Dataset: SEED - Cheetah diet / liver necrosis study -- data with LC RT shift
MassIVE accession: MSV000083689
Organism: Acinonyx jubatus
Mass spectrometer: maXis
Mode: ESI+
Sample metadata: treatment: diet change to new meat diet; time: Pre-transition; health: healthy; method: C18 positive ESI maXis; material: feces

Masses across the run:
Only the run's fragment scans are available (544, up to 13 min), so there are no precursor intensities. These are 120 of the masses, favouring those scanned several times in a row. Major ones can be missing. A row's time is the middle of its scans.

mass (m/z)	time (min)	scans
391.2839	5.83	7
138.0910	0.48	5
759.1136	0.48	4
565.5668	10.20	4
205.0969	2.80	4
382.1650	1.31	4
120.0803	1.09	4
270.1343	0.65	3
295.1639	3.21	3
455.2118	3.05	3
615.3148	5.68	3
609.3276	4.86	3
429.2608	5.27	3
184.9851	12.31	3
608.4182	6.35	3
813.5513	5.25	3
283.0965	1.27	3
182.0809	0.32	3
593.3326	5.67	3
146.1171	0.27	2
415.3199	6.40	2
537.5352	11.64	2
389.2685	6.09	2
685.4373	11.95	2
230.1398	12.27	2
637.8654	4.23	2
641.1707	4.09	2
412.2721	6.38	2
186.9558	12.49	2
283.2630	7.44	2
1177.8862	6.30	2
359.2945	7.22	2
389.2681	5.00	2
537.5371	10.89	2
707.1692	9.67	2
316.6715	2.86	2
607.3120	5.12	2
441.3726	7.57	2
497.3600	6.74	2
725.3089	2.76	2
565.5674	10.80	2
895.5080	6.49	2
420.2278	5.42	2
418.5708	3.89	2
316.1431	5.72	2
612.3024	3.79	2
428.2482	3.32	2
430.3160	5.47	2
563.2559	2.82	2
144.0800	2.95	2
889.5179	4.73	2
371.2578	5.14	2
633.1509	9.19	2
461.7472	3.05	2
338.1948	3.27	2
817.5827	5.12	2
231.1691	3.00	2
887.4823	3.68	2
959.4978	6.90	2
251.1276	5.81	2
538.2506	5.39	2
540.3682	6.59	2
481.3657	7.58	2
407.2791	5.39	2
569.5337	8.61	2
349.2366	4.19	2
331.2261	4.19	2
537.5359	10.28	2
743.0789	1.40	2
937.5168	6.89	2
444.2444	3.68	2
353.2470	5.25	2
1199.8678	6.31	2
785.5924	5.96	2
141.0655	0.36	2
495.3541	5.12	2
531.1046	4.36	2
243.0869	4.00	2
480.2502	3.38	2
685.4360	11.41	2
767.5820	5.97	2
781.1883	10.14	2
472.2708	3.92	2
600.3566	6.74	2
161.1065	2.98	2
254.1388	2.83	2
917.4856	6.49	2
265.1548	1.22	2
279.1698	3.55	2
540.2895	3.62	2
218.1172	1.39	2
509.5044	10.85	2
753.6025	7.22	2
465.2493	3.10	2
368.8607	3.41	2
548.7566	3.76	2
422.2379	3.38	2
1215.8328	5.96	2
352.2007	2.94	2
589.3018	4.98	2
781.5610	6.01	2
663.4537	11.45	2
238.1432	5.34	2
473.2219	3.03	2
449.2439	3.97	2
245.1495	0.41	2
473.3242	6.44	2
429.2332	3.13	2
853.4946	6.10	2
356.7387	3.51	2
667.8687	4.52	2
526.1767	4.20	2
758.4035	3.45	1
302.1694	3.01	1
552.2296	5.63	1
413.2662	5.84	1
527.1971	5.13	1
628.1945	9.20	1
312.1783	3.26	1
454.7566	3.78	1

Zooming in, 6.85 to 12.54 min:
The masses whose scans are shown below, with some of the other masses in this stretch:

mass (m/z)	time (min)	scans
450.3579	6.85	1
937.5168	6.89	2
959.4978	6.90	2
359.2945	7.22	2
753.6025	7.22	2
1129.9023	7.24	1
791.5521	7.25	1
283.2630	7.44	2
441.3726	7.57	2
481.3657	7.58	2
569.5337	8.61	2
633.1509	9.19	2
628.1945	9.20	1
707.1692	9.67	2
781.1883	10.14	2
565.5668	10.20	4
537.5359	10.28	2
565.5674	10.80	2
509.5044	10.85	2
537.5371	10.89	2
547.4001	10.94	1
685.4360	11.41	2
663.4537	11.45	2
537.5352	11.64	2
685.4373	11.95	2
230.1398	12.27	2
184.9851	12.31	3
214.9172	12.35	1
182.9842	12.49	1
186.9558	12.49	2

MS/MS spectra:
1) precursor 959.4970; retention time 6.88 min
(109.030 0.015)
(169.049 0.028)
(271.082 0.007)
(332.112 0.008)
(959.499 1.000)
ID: The ion is C49H76NaO17+. Another ion of the same compound would help confirm this.

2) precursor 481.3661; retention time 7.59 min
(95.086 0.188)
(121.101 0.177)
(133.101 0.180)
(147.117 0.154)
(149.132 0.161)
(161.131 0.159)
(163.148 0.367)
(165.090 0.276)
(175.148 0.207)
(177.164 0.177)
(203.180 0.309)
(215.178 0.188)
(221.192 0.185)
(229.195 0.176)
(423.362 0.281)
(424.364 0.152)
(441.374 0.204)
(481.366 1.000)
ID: Likely formula C30H50O3 ([M+Na]+, ion C30H50NaO3+). Confidence 0.85.
Peak assignments:
  481.366 = C30H50NaO3+ precursor
  424.364 = C28H49NaO+•
  423.362 = C30H47O+
  229.195 = C17H25+
  215.178 = C16H23+
  175.148 = C13H19+
  165.090 = C10H13O2+
  163.148 = C12H19+
  149.132 = C11H17+
  133.101 = C10H13+
  121.101 = C9H13+
  95.086 = C7H11+

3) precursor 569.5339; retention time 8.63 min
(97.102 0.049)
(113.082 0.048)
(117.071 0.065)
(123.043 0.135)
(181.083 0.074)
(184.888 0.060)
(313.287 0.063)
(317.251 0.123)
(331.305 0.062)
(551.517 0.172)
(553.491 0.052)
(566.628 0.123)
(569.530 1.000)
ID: Likely inorganic or metal-containing ion. A better scan would help confirm this. Confidence 0.77.

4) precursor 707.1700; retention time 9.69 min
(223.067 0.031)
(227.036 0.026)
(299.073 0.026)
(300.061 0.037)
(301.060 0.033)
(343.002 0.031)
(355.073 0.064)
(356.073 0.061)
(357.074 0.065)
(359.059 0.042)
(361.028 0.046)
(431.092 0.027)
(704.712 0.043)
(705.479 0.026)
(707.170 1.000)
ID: Likely siloxane background ion. A better scan would help confirm this. Confidence 0.93.

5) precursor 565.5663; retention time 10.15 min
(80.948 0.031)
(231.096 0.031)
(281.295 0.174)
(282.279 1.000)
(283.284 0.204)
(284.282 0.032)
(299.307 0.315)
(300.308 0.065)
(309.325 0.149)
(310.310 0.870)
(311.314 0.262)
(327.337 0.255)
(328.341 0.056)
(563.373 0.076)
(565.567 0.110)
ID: [M+H]+ of C36H72N2O2; probably N-[2-(hexadecanoylamino)ethyl]octadecanamide, CCCCCCCCCCCCCCCCCC(=O)NCCNC(=O)CCCCCCCCCCCCCCC or a near isomer. Confidence 0.73. Class: Fatty Acyls.
Peak assignments:
  565.567 = C36H73N2O2+ precursor
  327.337 = C20H43N2O+
  310.310 = C20H40NO+
  309.325 = C20H41N2+
  282.279 = C18H36NO+
  281.295 = C18H37N2+

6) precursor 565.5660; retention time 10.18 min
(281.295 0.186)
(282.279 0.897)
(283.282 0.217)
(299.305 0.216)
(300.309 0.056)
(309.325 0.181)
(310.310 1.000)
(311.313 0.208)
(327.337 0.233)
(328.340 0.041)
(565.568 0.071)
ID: [M+H]+ of C36H72N2O2; probably N-[2-(hexadecanoylamino)ethyl]octadecanamide, CCCCCCCCCCCCCCCCCC(=O)NCCNC(=O)CCCCCCCCCCCCCCC or a near isomer. Confidence 0.73. Class: Fatty Acyls.
Peak assignments:
  565.568 = C36H73N2O2+ precursor
  327.337 = C20H43N2O+
  310.310 = C20H40NO+
  309.325 = C20H41N2+
  299.305 = C18H39N2O+
  282.279 = C18H36NO+
  281.295 = C18H37N2+

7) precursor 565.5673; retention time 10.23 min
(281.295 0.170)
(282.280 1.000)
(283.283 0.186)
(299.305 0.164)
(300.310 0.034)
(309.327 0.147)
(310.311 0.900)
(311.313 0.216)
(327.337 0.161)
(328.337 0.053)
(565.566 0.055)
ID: [M+H]+ of C36H72N2O2; probably N-[2-(hexadecanoylamino)ethyl]octadecanamide, CCCCCCCCCCCCCCCCCC(=O)NCCNC(=O)CCCCCCCCCCCCCCC or a near isomer. Confidence 0.73. Class: Fatty Acyls.
Peak assignments:
  565.566 = C36H73N2O2+ precursor
  327.337 = C20H43N2O+
  310.311 = C20H40NO+
  299.305 = C18H39N2O+
  282.280 = C18H36NO+
  281.295 = C18H37N2+

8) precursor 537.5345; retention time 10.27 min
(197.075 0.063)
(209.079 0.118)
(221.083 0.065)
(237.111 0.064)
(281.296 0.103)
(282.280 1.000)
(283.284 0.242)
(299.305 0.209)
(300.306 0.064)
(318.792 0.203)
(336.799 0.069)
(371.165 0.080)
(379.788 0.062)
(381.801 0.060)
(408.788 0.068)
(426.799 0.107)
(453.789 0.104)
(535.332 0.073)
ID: The ion is C34H69N2O2+.

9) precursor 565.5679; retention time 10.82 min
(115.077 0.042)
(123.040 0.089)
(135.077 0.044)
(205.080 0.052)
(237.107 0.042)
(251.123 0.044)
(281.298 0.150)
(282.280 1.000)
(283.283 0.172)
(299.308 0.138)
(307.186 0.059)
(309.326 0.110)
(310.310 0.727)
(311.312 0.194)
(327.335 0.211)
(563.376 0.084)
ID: The ion is C36H73N2O2+. A better scan would help confirm this.

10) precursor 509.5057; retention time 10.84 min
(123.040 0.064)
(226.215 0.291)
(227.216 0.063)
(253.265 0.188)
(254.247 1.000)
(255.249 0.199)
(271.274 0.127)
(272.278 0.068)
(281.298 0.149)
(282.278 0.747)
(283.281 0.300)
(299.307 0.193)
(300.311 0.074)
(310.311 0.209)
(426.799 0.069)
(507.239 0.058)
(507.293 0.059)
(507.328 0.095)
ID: Likely formula C32H64N2O2 ([M+H]+, ion C32H65N2O2+). A better scan would help confirm this. Confidence 0.78.
Peak assignments:
  310.311 = C20H40NO+
  282.278 = C18H36NO+
  271.274 = C16H35N2O+
  254.247 = C16H32NO+
  226.215 = C14H28NO+
Ranked candidates for C32H64N2O2 [M+H]+:
  N-[2-(tetradecanoylamino)ethyl]hexadecanamide, CCCCCCCCCCCCCCCC(=O)NCCNC(=O)CCCCCCCCCCCCC 0.47
  none of these 0.53

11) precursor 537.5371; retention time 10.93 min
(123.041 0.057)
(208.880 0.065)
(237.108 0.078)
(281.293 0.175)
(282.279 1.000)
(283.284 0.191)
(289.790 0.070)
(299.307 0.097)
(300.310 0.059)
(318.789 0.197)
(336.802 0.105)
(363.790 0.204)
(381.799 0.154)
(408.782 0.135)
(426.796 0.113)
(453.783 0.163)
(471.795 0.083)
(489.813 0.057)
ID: [M+H]+ of C34H68N2O2; a weak lead is N-[2-(hexadecanoylamino)ethyl]hexadecanamide, CCCCCCCCCCCCCCCC(=O)NCCNC(=O)CCCCCCCCCCCCCCC or something close to it.

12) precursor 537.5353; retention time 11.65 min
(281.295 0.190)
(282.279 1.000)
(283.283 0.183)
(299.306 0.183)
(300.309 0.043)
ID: [M+H]+ of C34H68N2O2; a weak lead is N-[2-(hexadecanoylamino)ethyl]hexadecanamide, CCCCCCCCCCCCCCCC(=O)NCCNC(=O)CCCCCCCCCCCCCCC or something close to it. Confidence 0.68. Class: Fatty Acyls.
Peak assignments:
  299.306 = C18H39N2O+
  282.279 = C18H36NO+
  281.295 = C18H37N2+

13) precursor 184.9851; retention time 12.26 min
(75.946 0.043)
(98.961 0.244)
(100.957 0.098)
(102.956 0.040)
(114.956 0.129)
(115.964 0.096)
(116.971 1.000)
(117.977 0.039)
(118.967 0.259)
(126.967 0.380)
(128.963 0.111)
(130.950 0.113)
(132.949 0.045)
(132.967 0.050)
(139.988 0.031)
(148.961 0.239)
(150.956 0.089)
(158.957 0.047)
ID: Likely inorganic or metal-containing ion. Confidence 0.80.

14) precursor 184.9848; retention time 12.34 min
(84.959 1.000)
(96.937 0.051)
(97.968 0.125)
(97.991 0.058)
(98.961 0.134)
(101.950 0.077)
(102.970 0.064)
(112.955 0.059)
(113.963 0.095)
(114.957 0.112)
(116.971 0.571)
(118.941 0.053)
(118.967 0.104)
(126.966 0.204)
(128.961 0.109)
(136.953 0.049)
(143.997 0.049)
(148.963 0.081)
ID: Likely inorganic or metal-containing ion. Confidence 0.80.

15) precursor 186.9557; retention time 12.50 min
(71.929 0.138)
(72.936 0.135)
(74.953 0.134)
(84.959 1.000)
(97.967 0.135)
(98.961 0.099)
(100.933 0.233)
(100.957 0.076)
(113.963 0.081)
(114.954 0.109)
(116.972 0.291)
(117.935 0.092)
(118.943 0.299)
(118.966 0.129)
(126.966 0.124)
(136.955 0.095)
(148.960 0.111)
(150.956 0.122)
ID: Likely inorganic or metal-containing ion. Confidence 0.80.

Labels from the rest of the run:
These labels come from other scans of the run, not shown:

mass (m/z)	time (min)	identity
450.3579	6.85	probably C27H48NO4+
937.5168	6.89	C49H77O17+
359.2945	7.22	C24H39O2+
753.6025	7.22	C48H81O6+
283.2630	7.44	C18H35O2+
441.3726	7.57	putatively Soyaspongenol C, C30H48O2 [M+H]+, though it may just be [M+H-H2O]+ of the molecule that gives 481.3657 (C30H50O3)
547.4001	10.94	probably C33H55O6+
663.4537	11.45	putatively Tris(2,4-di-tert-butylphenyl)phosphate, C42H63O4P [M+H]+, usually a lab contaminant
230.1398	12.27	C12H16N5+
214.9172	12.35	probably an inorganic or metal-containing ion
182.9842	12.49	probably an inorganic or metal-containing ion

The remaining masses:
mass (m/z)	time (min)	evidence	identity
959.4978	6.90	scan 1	probably C49H76NaO17+
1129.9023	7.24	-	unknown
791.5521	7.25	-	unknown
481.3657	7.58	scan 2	probably C30H50O3 [M+Na]+
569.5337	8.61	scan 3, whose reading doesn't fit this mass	unknown
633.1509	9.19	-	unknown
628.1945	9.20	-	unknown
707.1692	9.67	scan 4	probably a siloxane background ion
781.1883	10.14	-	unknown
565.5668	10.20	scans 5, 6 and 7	likely N-[2-(hexadecanoylamino)ethyl]octadecanamide or an isomer, C36H72N2O2 [M+H]+, usually a lab contaminant
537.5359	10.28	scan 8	probably C34H69N2O2+
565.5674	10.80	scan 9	probably C36H73N2O2+
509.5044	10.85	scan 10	probably C32H64N2O2 [M+H]+
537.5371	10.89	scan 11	tentatively N-[2-(hexadecanoylamino)ethyl]hexadecanamide or an isomer, C34H68N2O2 [M+H]+, usually a lab contaminant
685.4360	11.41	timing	probably [M+Na]+ of the molecule that gives 663.4537 (putatively Tris(2,4-di-tert-butylphenyl)phosphate), usually a lab contaminant
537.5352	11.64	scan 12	tentatively N-[2-(hexadecanoylamino)ethyl]hexadecanamide or an isomer, C34H68N2O2 [M+H]+, usually a lab contaminant
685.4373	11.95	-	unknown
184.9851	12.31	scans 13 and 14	probably an inorganic or metal-containing ion
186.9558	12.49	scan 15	probably an inorganic or metal-containing ion

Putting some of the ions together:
- At 11.45 min, 2 masses probably come from one molecule, putatively Tris(2,4-di-tert-butylphenyl)phosphate (C42H63O4P), usually a lab contaminant: 663.4537 [M+H]+ and 685.4360 [M+Na]+.